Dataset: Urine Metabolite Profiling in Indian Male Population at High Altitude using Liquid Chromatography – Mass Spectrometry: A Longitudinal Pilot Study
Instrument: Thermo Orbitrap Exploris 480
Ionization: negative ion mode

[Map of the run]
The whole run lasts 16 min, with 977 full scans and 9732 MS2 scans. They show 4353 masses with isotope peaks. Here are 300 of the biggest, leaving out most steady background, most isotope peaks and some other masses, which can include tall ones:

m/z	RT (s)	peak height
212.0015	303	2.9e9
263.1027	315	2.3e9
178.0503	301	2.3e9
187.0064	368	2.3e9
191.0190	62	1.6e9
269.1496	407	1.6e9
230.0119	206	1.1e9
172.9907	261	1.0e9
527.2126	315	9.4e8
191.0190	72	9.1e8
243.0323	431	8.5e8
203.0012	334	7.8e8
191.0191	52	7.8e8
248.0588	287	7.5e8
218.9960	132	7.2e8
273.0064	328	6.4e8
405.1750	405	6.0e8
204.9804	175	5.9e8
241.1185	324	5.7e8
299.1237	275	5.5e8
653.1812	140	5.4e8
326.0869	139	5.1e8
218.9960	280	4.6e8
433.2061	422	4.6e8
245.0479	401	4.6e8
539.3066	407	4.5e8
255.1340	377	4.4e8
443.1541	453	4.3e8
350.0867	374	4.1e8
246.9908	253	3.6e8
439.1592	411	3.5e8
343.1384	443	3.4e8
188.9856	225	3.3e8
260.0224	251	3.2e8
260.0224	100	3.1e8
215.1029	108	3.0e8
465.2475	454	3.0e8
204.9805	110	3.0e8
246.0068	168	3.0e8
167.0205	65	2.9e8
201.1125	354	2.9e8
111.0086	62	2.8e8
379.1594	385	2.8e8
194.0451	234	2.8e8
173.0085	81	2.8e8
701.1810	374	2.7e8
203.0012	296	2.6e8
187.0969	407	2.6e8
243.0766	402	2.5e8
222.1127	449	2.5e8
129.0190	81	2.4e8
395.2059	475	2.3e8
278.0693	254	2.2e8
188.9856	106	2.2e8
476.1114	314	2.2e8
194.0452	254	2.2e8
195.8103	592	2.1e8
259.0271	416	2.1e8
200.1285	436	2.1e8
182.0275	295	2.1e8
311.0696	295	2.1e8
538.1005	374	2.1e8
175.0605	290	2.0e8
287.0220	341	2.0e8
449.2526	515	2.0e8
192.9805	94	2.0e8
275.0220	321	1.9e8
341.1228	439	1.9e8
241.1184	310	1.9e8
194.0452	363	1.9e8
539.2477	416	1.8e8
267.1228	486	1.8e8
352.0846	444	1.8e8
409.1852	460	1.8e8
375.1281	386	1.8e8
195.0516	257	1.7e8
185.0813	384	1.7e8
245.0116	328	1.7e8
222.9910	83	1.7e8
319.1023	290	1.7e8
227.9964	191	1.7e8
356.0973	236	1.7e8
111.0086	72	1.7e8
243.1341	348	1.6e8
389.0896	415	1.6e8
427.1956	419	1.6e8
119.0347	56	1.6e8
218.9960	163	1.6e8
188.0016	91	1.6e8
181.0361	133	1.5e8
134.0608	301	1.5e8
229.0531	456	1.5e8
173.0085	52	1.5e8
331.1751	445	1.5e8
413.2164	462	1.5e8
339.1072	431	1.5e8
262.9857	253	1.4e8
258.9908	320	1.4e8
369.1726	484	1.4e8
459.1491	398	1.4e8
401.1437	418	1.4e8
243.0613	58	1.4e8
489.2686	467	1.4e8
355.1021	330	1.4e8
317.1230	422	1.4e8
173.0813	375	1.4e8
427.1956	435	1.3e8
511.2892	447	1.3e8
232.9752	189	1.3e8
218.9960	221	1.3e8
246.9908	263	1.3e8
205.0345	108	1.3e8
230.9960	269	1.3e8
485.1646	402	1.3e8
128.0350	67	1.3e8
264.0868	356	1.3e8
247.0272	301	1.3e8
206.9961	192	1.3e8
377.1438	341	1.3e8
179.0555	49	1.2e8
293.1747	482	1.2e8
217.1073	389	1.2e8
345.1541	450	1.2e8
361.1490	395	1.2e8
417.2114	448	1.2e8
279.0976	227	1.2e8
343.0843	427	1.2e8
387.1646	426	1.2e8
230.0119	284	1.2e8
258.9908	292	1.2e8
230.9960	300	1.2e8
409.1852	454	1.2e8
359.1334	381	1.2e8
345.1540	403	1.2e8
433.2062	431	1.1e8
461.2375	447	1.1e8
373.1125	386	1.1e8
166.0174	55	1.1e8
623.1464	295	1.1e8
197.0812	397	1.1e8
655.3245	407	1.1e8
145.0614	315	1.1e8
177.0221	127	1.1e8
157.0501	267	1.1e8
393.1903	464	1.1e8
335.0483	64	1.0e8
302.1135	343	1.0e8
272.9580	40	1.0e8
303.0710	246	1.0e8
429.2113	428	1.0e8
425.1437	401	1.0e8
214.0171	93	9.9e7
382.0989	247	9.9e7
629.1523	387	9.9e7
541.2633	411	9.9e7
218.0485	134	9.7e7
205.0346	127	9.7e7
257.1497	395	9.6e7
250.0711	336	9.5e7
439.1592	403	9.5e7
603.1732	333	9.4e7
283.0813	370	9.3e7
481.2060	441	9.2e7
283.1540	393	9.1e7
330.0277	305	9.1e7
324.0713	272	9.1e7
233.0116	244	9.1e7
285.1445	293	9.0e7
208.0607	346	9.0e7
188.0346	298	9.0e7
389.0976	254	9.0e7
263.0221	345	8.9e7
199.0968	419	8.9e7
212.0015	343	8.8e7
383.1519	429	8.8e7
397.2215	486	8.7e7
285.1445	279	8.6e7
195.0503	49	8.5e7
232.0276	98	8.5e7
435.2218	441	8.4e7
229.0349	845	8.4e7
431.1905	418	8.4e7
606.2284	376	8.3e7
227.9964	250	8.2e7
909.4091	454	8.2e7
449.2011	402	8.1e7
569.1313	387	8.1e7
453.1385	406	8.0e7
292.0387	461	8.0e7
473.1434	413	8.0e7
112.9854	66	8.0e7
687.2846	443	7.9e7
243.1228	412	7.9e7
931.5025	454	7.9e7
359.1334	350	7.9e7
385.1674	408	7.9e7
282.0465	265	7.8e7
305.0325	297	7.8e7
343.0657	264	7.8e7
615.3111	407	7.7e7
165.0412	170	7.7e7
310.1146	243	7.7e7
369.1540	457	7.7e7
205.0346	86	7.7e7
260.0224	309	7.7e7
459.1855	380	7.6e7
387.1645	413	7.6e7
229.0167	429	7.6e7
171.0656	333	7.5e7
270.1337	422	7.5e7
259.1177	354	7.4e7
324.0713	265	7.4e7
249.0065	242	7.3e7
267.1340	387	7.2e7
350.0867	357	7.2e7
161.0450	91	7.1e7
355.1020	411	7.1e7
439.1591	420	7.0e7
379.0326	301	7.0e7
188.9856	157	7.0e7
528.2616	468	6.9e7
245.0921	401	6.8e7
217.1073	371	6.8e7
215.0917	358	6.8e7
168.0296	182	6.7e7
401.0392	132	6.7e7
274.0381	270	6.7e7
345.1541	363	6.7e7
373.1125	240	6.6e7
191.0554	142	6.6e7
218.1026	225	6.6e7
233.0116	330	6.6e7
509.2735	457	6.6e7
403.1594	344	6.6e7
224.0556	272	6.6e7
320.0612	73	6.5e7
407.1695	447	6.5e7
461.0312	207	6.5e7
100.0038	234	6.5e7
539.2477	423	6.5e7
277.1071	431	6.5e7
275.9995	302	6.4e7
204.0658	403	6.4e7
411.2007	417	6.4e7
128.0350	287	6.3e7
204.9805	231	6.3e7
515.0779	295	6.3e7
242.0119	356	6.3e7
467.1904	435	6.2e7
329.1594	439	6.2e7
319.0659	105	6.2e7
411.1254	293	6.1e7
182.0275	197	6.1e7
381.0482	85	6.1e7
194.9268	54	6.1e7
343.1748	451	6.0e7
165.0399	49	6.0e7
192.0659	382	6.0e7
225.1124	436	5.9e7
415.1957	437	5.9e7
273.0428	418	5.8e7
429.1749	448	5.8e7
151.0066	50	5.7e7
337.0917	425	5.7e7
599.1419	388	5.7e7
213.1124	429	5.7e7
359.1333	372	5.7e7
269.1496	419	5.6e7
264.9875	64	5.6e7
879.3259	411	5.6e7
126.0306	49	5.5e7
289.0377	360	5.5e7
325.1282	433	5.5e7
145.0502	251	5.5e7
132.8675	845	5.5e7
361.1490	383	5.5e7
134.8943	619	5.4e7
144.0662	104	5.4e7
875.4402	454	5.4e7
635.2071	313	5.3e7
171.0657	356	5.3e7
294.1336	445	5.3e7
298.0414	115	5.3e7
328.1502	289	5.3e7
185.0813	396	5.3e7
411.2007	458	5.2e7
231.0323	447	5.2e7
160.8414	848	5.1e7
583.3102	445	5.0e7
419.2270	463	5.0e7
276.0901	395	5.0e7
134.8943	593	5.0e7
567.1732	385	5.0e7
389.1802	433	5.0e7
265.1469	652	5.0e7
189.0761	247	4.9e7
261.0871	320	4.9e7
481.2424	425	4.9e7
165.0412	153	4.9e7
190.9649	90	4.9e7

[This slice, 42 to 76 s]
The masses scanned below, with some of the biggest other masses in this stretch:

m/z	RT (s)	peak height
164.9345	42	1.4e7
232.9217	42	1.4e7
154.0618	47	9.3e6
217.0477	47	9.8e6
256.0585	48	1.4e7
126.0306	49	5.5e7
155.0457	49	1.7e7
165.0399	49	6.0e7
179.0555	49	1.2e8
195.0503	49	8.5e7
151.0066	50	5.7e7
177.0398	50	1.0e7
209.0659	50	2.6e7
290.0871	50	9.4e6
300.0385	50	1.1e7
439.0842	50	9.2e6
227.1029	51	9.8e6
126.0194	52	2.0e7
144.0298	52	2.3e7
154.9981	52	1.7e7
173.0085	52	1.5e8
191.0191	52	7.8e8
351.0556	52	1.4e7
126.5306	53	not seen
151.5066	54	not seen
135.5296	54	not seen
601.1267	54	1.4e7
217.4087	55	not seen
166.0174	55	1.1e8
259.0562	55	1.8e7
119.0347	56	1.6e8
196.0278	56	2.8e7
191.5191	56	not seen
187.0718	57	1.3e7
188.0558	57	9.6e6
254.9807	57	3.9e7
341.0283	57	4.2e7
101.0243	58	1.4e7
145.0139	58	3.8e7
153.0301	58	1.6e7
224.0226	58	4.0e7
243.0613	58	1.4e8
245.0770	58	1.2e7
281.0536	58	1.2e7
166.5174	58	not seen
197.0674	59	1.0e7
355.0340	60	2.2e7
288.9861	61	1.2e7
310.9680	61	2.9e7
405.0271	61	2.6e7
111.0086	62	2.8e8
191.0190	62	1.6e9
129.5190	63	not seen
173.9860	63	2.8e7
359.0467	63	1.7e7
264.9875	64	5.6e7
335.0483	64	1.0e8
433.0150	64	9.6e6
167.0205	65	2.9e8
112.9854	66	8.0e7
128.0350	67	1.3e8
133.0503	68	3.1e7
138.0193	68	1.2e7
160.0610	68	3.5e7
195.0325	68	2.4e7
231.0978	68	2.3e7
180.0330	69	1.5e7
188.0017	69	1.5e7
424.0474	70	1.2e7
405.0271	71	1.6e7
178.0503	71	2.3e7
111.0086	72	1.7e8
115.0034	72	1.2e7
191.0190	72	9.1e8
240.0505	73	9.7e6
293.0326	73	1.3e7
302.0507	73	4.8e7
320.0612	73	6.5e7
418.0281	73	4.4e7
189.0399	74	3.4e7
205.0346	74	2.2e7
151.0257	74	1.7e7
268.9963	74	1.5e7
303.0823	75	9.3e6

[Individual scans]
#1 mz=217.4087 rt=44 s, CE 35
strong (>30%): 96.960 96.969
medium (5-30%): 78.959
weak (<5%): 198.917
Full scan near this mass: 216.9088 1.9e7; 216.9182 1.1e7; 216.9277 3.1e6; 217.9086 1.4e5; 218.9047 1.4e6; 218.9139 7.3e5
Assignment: Reads as inorganic or metal-containing ion. Confidence 0.80.

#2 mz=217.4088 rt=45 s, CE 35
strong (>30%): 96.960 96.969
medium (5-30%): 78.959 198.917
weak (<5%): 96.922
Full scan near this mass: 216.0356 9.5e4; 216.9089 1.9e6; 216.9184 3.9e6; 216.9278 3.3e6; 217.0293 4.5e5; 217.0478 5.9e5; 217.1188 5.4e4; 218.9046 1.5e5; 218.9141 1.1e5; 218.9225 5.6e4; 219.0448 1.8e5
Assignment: Reads as inorganic or metal-containing ion. Confidence 0.80.

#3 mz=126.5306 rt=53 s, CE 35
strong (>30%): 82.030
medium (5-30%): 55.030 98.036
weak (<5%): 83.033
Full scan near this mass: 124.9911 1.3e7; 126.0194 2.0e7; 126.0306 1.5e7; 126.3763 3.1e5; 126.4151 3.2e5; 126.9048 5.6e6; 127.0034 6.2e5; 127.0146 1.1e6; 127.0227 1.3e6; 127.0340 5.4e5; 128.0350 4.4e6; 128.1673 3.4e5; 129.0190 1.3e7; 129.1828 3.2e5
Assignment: No formula scored well. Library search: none.

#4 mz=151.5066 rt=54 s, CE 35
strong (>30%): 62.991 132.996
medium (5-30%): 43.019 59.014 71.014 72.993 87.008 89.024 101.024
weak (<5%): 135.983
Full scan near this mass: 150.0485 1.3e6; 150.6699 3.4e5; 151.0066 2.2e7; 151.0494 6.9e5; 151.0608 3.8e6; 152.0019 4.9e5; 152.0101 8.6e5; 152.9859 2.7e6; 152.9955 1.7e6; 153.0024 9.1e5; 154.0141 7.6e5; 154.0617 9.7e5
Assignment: No formula scored well. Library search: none.

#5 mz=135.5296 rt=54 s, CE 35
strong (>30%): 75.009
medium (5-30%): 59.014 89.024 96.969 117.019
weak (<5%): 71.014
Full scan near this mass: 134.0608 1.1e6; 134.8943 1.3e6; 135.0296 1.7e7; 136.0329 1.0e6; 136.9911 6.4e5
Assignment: No formula scored well. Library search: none.

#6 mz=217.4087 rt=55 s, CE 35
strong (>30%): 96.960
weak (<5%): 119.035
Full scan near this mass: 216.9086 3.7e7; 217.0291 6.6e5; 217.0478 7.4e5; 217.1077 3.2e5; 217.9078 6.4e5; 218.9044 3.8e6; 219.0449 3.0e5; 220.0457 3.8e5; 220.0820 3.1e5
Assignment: Reads as inorganic or metal-containing ion. This scan alone may not settle the call. Confidence 0.78.

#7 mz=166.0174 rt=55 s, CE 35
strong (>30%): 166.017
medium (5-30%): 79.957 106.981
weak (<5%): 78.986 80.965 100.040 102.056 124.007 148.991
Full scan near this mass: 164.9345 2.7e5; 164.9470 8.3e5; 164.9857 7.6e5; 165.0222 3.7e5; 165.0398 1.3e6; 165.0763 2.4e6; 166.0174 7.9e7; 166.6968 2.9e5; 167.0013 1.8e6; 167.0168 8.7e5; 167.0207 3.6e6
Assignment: Likely N-Acetyltaurine, CC(=O)NCCS(=O)(=O)O (C4H9NO4S, [M-H]-). Confidence 0.75. Likely class: Organic sulfonic acids and derivatives.
Peak assignments: 166.017 = precursor; 148.991 = C4H5O4S- loss of NH3; 124.007 = C2H6NO3S- taurine; 106.981 = C2H3O3S- loss of C2H5NO; 102.056 = C4H8NO2- loss of O2S; 100.040 = C4H6NO2- loss of H2O2S; 80.965 = HO3S- loss of C4H7NO; 78.986 = CH3O2S- loss of C3H5NO2
Chance of each structure for C4H9NO4S [M-H]-: N-Acetyltaurine, CC(=O)NCCS(=O)(=O)O: 0.75; none of these: 0.25

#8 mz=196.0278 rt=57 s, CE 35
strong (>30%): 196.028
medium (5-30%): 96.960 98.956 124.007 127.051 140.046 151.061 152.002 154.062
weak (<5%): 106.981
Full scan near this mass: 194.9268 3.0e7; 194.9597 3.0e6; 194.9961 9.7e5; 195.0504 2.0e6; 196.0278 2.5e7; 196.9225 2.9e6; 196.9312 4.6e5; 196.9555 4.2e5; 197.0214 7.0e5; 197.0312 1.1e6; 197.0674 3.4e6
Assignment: C5H10NO5S-; most likely C5H11NO5S as [M-H]-. No structure assigned. Confidence 1.00.
Peak assignments: 196.028 = precursor; 152.002 = C3H6NO4S- loss of C2H4O; 124.007 = C2H6NO3S- loss of C3H4O2; 106.981 = C2H3O3S- loss of C3H7NO2; 96.960 = HO4S- loss of C5H9NO
Chance of each structure for C5H11NO5S [M-H]-: 2-(2-hydroxypropanoylamino)ethanesulfonic acid, CC(O)C(=O)NCCS(=O)(=O)O (in silico): 0.16; none of these: 0.84

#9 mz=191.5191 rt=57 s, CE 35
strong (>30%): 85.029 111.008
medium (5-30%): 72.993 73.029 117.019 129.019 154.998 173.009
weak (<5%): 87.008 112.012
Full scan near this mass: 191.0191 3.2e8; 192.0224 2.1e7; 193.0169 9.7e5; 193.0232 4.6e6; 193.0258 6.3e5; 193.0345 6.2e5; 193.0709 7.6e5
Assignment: No formula scored well. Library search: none.

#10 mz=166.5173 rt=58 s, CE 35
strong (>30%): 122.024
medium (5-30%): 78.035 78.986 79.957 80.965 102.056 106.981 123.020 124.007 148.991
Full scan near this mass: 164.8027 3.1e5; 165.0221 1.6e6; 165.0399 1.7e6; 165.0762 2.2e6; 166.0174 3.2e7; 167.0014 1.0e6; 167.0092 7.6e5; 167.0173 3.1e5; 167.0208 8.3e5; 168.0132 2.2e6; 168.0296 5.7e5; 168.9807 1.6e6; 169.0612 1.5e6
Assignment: Reads as inorganic or metal-containing ion. This scan alone may not settle the call. Confidence 0.78.

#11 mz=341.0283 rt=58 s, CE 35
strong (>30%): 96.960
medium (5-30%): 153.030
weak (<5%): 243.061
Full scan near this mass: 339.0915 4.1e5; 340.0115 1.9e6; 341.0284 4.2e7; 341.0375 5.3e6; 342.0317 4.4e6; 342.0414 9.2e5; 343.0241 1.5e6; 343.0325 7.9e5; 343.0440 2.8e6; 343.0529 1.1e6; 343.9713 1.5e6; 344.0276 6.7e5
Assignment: Ion formula probably C9H13N2O10S-. Confidence 0.65.
Peak assignments: 153.030 = C6H5N2O3-; 96.960 = HO4S-

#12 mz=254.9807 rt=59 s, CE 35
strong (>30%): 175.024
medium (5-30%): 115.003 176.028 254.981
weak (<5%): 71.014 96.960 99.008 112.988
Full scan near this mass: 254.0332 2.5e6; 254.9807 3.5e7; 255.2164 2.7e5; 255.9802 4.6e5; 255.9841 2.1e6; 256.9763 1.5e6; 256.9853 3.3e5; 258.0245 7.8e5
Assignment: C6H7O9S-; most likely C6H8O9S as [M-H]-. No structure assigned. Confidence 0.99.
Peak assignments: 254.981 = precursor; 175.024 = C6H7O6- loss of SO3; 115.003 = C4H3O4-; 99.008 = C4H3O3-
Chance of each structure for C6H8O9S [M-H]-: ascorbic acid 2-sulfate, O=C1OC(C(O)CO)C(O)=C1OS(=O)(=O)O: 0.26; Ascorbic acid 3-sulfate, O=C1OC(C(O)CO)C(OS(=O)(=O)O)=C1O: 0.08; none of these: 0.66

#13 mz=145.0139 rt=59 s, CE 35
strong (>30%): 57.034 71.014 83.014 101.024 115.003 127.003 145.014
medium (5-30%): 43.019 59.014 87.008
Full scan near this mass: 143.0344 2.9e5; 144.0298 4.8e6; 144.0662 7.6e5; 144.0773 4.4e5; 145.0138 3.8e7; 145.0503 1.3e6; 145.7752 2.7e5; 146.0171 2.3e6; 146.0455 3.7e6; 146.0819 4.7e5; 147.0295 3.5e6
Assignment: Composition C5H5O5-; not identified further. Confidence 1.00.
Peak assignments: 145.014 = precursor; 127.003 = C5H3O4- loss of H2O; 115.003 = C4H3O4- loss of CH2O; 101.024 = C4H5O3- loss of CO2; 87.008 = C3H3O3- loss of C2H2O2; 83.014 = C4H3O2- loss of CH2O3; 71.014 = C3H3O2- loss of C2H2O3; 59.014 = C2H3O2- loss of C3H2O3; 57.034 = C3H5O- loss of C2O4; 43.019 = C2H3O-

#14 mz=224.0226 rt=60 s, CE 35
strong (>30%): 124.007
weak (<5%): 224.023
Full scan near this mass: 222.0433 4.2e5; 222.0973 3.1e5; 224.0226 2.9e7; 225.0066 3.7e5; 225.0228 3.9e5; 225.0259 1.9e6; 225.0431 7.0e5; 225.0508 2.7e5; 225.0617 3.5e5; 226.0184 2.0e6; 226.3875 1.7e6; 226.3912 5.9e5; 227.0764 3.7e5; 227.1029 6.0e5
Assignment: C6H10NO6S-; most likely C6H11NO6S as [M-H]-. No structure assigned. Confidence 1.00.
Peak assignments: 224.023 = precursor; 124.007 = C2H6NO3S-
Chance of each structure for C6H11NO6S [M-H]-: succinoyltaurine, O=C(O)CCC(=O)NCCS(=O)(=O)O: 0.49; none of these: 0.51

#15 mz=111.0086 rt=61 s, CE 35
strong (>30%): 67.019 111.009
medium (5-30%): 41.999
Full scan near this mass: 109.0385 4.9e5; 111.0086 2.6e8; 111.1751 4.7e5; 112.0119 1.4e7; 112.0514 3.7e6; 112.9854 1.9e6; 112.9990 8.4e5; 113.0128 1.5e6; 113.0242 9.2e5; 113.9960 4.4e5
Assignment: Tentatively 2-Furoic acid, O=C(O)c1ccco1 or a related isomer (C5H4O3, [M-H]-). Confidence 0.51.
Peak assignments: 111.009 = precursor; 67.019 = C4H3O- loss of CO2
Chance of each structure for C5H4O3 [M-H]-: 2-Furoic acid, O=C(O)c1ccco1: 0.26; 4-hydroxycyclopent-4-ene-1,3-dione, O=C1C=C(O)C(=O)C1: 0.09; 3-Furoic acid, O=C(O)c1ccoc1: 0.07; 4-hydroxy-5-methylidenefuran-2-one, C=C1OC(=O)C=C1O: 0.06; none of these: 0.52

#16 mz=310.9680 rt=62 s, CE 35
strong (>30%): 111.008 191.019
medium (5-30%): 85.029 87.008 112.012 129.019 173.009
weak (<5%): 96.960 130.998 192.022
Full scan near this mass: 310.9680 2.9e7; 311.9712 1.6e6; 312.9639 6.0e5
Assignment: Small ions: 87.008 C3H3O3-, 85.029 C4H5O2-. No formula scored well. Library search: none.

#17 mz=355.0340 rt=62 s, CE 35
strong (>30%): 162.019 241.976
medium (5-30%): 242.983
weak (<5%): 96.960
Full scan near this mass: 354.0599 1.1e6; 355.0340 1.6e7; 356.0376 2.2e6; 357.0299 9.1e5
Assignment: Reads as inorganic or metal-containing ion. Confidence 0.80.

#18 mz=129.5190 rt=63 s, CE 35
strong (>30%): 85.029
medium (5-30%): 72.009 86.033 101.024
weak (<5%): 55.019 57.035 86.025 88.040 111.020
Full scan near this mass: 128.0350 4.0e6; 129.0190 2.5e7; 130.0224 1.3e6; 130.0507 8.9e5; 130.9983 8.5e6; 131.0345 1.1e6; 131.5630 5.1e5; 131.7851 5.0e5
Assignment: No formula scored well. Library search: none.

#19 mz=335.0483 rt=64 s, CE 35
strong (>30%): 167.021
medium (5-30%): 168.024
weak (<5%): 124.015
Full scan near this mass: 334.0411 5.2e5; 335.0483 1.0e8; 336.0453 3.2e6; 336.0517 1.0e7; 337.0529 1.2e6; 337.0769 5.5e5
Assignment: Composition C10H7N8O6-; not identified further. Confidence 0.97.
Peak assignments: 167.021 = C5H3N4O3-

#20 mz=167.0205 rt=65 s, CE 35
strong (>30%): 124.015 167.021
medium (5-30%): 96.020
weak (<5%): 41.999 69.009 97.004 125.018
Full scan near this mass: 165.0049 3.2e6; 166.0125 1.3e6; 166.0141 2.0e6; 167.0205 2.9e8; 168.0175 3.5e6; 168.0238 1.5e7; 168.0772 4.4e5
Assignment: [M-H]-, C5H4N4O3, Oc1nc(O)c2nc(O)[nH]c2n1, Uric acid [level 2].
Peak assignments: 167.021 = precursor; 124.015 = C4H2N3O2- loss of HNCO; 97.004 = C3HN2O2- loss of C2H2N2O; 96.020 = C3H2N3O- loss of C2HNO2; 69.009 = C2HN2O- loss of C3H2N2O2; 41.999 = CNO-

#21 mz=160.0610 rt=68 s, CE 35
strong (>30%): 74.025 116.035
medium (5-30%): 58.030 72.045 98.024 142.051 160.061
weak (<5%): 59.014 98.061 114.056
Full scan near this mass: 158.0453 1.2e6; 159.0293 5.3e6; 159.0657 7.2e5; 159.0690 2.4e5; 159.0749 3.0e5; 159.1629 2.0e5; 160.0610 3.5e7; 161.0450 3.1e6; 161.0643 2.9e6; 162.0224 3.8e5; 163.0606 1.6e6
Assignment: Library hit: CC(=O)NC(C(=O)O)C(C)O; C6H11NO4; [M-H]-.
Peak assignments: 160.061 = precursor; 116.035 = C4H6NO3- loss of C2H4O; 98.024 = C4H4NO2- loss of C2H6O2; 74.025 = C2H4NO2- glycinate; 72.045 = C3H6NO- loss of C3H4O3

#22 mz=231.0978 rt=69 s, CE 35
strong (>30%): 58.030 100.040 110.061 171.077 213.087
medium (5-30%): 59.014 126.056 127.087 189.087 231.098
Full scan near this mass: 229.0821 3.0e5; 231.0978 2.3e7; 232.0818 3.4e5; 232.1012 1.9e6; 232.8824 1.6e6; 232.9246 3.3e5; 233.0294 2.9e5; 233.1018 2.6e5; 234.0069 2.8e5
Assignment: Composition C9H15N2O5-; not identified further. Confidence 1.00.
Peak assignments: 231.098 = precursor; 213.087 = C9H13N2O4- loss of H2O; 189.087 = C7H13N2O4- loss of C2H2O; 171.077 = C7H11N2O3- loss of C2H4O2; 127.087 = C6H11N2O-; 126.056 = C6H8NO2-; 110.061 = C6H8NO-; 100.040 = C4H6NO2-; 59.014 = C2H3O2-; 58.030 = C2H4NO-

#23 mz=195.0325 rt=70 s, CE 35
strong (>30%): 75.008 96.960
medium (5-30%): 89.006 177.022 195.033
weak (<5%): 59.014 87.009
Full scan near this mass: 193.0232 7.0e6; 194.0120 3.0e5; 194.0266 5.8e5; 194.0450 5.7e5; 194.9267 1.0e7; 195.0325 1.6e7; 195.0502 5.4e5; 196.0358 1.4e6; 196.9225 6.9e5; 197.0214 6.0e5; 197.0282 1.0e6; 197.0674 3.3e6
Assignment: C6H11O5S-; most likely C6H12O5S as [M-H]-. No structure assigned. Confidence 0.73.
Peak assignments: 195.033 = precursor; 177.022 = C6H9O4S- loss of H2O; 96.960 = HO4S- loss of C6H10O; 89.006 = C3H5OS-; 75.008 = C2H3O3-; 59.014 = C2H3O2-

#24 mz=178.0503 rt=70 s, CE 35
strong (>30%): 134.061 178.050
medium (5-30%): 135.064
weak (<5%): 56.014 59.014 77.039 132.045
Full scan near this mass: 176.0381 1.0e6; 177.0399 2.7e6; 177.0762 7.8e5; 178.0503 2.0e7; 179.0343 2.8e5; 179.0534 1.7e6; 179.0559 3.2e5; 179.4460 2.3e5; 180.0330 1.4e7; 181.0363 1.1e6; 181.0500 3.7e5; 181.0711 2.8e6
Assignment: Composition C9H8NO3-; not identified further. Confidence 1.00.
Peak assignments: 178.050 = precursor; 134.061 = C8H8NO- loss of CO2; 59.014 = C2H3O2-

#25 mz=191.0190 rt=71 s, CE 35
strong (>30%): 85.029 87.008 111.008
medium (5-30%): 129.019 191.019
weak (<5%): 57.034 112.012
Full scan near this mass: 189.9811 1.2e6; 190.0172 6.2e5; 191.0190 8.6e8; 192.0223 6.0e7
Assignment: Citric acid, C6H8O7, [M-H]-, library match (level 2). SMILES O=C(O)CC(O)(CC(=O)O)C(=O)O A positional isomer or stereoisomer could give the same spectrum.
Peak assignments: 191.019 = precursor; 129.019 = C5H5O4- loss of CH2O3; 111.008 = C5H3O3- loss of CH4O4; 87.008 = C3H3O3-; 85.029 = C4H5O2-; 57.034 = C3H5O-

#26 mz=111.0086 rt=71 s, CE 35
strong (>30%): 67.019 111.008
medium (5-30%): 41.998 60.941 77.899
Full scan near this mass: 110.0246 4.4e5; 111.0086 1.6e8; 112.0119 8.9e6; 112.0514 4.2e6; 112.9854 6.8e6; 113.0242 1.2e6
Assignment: Comes out with scan 25, whose fragments include this mass, so it may be a piece broken off in the ion source. From this scan alone: Composition C5H3O3-; not identified further. May be an in-source fragment. Confidence 1.00.
Peak assignments: 111.008 = precursor; 67.019 = C4H3O- loss of CO2

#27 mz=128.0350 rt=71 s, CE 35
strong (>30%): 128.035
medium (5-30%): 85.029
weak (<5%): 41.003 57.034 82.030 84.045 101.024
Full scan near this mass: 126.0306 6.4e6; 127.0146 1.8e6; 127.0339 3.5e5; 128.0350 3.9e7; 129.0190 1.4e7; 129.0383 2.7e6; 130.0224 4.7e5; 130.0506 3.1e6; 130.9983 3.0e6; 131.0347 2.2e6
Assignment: Composition C5H6NO3-; not identified further. May be an in-source fragment. Confidence 1.00.
Peak assignments: 128.035 = precursor; 101.024 = C4H5O3- loss of HCN; 85.029 = C4H5O2- loss of HNCO; 84.045 = C4H6NO- loss of CO2; 82.030 = C4H4NO- loss of CH2O2; 57.034 = C3H5O- loss of C2HNO2; 41.003 = C2HO- loss of C3H5NO2

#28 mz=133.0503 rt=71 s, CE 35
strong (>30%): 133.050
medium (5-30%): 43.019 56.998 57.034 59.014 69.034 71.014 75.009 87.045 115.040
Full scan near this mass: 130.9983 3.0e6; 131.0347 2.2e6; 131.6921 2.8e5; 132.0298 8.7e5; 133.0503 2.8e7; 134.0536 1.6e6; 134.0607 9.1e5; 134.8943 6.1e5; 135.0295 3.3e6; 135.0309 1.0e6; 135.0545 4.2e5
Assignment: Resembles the [M-H]- spectrum of Mevalonate (CC(O)(CCO)CC(=O)O, m/z 147.0663); the precursor differs by -CH2. That gives C5H10O4 ([M-H]-). The scaffold is a hypothesis.
Peak assignments: 133.050 = precursor; 115.040 = C5H7O3- loss of H2O; 87.045 = C4H7O2- loss of CH2O2; 75.009 = C2H3O3- loss of C3H6O; 71.014 = C3H3O2- loss of C2H6O2; 69.034 = C4H5O- loss of CH2O2 + H2O; 59.014 = C2H3O2- loss of C3H6O2; 57.034 = C3H5O- loss of C2H4O3; 56.998 = C2HO2- loss of C3H8O2; 43.019 = C2H3O- loss of C3H6O3

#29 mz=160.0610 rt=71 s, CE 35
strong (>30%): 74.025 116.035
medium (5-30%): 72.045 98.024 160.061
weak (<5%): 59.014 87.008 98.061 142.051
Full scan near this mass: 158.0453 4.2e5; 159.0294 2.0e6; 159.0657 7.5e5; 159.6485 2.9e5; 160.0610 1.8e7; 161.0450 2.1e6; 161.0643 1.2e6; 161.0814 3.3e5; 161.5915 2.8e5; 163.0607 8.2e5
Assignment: [M-H]- of C6H11NO4; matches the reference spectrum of C(C)(O)C(NC(C)=O)C(=O)O.
Peak assignments: 160.061 = precursor; 116.035 = C4H6NO3- loss of C2H4O; 98.024 = C4H4NO2- loss of C2H6O2; 74.025 = C2H4NO2- glycinate; 72.045 = C3H6NO- loss of C3H4O3

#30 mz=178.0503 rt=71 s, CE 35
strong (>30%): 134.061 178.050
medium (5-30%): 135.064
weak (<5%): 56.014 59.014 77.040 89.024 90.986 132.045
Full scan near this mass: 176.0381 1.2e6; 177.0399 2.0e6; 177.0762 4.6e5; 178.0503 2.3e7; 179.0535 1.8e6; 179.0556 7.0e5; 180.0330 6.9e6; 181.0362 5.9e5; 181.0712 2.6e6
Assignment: Composition C9H8NO3-; not identified further. Confidence 1.00.
Peak assignments: 178.050 = precursor; 134.061 = C8H8NO- loss of CO2; 56.014 = C2H2NO-

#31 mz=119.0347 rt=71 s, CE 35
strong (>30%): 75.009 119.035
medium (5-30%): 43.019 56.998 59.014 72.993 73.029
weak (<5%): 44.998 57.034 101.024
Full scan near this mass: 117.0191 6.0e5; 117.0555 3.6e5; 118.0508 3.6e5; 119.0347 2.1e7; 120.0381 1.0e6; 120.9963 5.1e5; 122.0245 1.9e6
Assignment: Composition C4H7O4-; not identified further. Confidence 1.00.
Peak assignments: 119.035 = precursor; 101.024 = C4H5O3- loss of H2O; 75.009 = C2H3O3- loss of C2H4O; 73.029 = C3H5O2- loss of CH2O2; 72.993 = C2HO3- loss of C2H6O; 59.014 = C2H3O2- loss of C2H4O2; 57.034 = C3H5O- loss of CH2O3; 56.998 = C2HO2- loss of C2H6O2; 44.998 = CHO2- loss of C3H6O2; 43.019 = C2H3O- loss of C2H4O3

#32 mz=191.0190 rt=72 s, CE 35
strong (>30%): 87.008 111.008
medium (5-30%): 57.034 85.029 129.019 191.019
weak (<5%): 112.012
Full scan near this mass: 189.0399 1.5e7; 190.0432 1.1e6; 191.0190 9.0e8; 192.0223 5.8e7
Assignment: Neutral formula C6H8O7 ([M-H]-); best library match Citric acid, SMILES O=C(O)CC(O)(CC(=O)O)C(=O)O.
Peak assignments: 191.019 = precursor; 129.019 = C5H5O4- loss of CH2O3; 111.008 = C5H3O3- loss of CH4O4; 87.008 = C3H3O3-; 85.029 = C4H5O2-; 57.034 = C3H5O-

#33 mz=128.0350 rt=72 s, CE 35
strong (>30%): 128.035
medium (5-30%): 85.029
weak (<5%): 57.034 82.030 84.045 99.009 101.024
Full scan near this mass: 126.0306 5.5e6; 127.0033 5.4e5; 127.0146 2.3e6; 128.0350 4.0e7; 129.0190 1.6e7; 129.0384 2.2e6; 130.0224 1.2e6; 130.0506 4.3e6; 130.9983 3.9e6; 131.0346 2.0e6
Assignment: Composition C5H6NO3-; not identified further. May be an in-source fragment. Confidence 1.00.
Peak assignments: 128.035 = precursor; 101.024 = C4H5O3- loss of HCN; 99.009 = C4H3O3- loss of CH3N; 85.029 = C4H5O2- loss of HNCO; 84.045 = C4H6NO- loss of CO2; 82.030 = C4H4NO- loss of CH2O2; 57.034 = C3H5O- loss of C2HNO2

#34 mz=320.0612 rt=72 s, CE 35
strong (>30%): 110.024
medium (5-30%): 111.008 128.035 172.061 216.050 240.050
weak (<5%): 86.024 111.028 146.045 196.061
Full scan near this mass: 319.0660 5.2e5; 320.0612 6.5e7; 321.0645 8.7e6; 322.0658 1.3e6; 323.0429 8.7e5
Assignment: C11H14NO10-; most likely C11H15NO10 as [M-H]-. No structure assigned. Confidence 1.00.
Peak assignments: 240.050 = C10H10NO6- loss of CH4O4; 216.050 = C8H10NO6-; 196.061 = C9H10NO4-; 172.061 = C7H10NO4-; 128.035 = C5H6NO3-; 111.008 = C5H3O3-; 110.024 = C5H4NO2-; 86.024 = C3H4NO2-
Chance of each structure for C11H15NO10 [M-H]-: O=C(O)CCC(NC(=O)CC(O)(CC(=O)O)C(=O)O)C(=O)O: 0.47; O=C(O)CCC(NC(=O)C(O)(CC(=O)O)CC(=O)O)C(=O)O: 0.30; none of these: 0.23

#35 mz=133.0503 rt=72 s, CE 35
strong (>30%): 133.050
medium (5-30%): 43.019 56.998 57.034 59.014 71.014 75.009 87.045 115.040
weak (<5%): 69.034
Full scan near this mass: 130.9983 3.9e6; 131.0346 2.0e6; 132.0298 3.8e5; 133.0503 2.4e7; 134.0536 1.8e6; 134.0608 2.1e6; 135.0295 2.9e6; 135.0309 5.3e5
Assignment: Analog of Mevalonate (CC(O)(CCO)CC(=O)O); mass difference -14.0157, -CH2. So [M-H]- of C5H10O4. The link is tentative.
Peak assignments: 133.050 = precursor; 115.040 = C5H7O3- loss of H2O; 87.045 = C4H7O2- loss of CH2O2; 75.009 = C2H3O3- loss of C3H6O; 71.014 = C3H3O2- loss of C2H6O2; 69.034 = C4H5O- loss of CH2O2 + H2O; 59.014 = C2H3O2- loss of C3H6O2; 57.034 = C3H5O- loss of C2H4O3; 56.998 = C2HO2- loss of C3H8O2; 43.019 = C2H3O- loss of C3H6O3

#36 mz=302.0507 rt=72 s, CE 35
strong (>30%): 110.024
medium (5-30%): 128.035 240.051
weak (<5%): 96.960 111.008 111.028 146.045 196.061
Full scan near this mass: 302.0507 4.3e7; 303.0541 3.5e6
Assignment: C11H12NO9-; most likely C11H13NO9 as [M-H]-. No structure assigned. Confidence 0.98.
Peak assignments: 240.051 = C10H10NO6- loss of CH2O3; 128.035 = C5H6NO3-; 110.024 = C5H4NO2-
Chance of each structure for C11H13NO9 [M-H]-: O=C(O)CCC(C(=O)O)N1C(=O)CC(O)(CC(=O)O)C1=O: 0.12; O=C(O)C=C(CC(=O)NC(CCC(=O)O)C(=O)O)C(=O)O (in silico): 0.11; none of these: 0.77

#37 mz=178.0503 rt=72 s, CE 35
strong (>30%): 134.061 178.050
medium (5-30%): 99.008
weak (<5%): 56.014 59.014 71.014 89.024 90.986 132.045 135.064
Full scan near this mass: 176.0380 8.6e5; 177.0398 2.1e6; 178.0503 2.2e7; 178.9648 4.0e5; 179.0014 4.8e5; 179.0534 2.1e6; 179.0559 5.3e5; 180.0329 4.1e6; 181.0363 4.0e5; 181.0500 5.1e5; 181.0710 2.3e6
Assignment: Composition C9H8NO3-; not identified further. Confidence 1.00.
Peak assignments: 178.050 = precursor; 134.061 = C8H8NO- loss of CO2; 99.008 = C4H3O3- loss of C5H5N; 59.014 = C2H3O2-

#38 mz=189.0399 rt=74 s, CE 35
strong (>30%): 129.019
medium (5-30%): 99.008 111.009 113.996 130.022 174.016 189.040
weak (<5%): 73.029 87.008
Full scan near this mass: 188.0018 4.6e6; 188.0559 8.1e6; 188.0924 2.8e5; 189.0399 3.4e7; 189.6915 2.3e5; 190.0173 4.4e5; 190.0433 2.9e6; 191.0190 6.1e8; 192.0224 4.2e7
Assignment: Composition C7H9O6-; not identified further. Confidence 1.00.
Peak assignments: 189.040 = precursor; 174.016 = C6H6O6-•; 129.019 = C5H5O4- loss of C2H4O2; 111.009 = C5H3O3- loss of C2H6O3; 99.008 = C4H3O3- loss of C3H6O3

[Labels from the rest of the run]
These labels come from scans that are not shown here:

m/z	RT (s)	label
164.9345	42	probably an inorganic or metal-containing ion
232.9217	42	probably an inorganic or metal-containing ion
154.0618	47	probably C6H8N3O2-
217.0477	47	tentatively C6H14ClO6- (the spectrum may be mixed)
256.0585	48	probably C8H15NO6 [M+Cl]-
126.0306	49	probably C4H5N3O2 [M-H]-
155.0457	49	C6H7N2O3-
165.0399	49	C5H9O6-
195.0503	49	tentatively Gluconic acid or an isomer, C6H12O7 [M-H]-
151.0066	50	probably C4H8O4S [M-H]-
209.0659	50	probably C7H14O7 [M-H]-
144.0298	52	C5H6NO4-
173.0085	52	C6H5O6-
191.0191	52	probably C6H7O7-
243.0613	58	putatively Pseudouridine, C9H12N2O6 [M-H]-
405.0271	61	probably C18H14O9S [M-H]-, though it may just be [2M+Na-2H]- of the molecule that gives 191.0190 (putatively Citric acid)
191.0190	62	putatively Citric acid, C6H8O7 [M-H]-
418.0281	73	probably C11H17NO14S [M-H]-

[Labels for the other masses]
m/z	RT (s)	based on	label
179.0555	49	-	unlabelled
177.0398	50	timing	probably [M-H-H2O]- of the molecule that gives 195.0503 (tentatively Gluconic acid or an isomer)
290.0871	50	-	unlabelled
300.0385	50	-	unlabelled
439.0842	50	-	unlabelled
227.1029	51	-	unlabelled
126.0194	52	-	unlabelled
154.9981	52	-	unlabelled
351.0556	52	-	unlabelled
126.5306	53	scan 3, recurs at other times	unlabelled (perhaps background, or a peak's tail)
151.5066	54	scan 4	unlabelled
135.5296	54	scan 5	unlabelled
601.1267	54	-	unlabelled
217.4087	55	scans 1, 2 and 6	probably an inorganic or metal-containing ion (not in the survey scan, so doubtful)
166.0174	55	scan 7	likely N-Acetyltaurine, C4H9NO4S [M-H]-
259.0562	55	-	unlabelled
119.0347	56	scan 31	C4H7O4-
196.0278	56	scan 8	probably C5H11NO5S [M-H]-
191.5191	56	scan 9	unlabelled
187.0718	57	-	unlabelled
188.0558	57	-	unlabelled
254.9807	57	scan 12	probably C6H8O9S [M-H]-
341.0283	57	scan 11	tentatively C9H13N2O10S-
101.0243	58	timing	probably an in-source fragment of the molecule that gives 145.0139 (C5H5O5-)
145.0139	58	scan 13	C5H5O5-
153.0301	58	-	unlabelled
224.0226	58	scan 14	probably C6H11NO6S [M-H]-
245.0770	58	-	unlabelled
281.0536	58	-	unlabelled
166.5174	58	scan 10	probably an inorganic or metal-containing ion (not in the survey scan, so doubtful)
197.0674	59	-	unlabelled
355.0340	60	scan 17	probably an inorganic or metal-containing ion
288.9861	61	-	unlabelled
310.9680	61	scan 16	unlabelled
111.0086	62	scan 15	tentatively 2-Furoic acid or an isomer, C5H4O3 [M-H]-
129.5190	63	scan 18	unlabelled
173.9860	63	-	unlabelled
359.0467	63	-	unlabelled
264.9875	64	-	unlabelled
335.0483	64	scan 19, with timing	probably [2M-H]- of the molecule that gives 167.0205 (putatively Uric acid)
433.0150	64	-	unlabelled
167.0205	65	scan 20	putatively Uric acid, C5H4N4O3 [M-H]-
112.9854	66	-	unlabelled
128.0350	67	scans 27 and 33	C5H6NO3-
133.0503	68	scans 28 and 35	probably C5H10O4 [M-H]-
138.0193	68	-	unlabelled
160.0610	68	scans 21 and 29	putatively CC(=O)NC(C(=O)O)C(C)O, C6H11NO4 [M-H]-
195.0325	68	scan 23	probably C6H12O5S [M-H]-
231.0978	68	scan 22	C9H15N2O5-
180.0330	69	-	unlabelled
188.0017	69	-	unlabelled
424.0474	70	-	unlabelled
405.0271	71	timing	probably [2M+Na-2H]- of the molecule that gives 191.0190 (putatively Citric acid)
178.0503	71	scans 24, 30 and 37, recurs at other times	C9H8NO3- (perhaps background, or a peak's tail)
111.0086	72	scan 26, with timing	C5H3O3-, probably an in-source fragment of the molecule that gives 191.0190 (putatively Citric acid)
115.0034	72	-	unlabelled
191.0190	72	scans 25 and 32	putatively Citric acid, C6H8O7 [M-H]-
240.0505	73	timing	probably an in-source fragment of the molecule that gives 320.0612 (C11H15NO10)
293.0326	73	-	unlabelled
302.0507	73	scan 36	probably C11H13NO9 [M-H]-
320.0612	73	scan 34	probably C11H15NO10 [M-H]-
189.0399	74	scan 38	C7H9O6-
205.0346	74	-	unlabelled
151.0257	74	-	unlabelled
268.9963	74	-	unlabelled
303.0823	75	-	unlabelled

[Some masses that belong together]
- At 49 s, 2 masses probably come from one molecule, tentatively Gluconic acid or an isomer (C6H12O7): 195.0503 [M-H]- and 177.0398 [M-H-H2O]-.
- At 65 s, 2 masses probably come from one molecule, putatively Uric acid (C5H4N4O3): 167.0205 [M-H]- and 335.0483 [2M-H]-.
- At 72 s, 3 masses probably come from one molecule, putatively Citric acid (C6H8O7): 191.0190 [M-H]-, 405.0271 [2M+Na-2H]- and 111.0086 fragment.
- At 73 s, 2 masses probably come from one molecule, C11H15NO10: 320.0612 [M-H]- and 240.0505 fragment.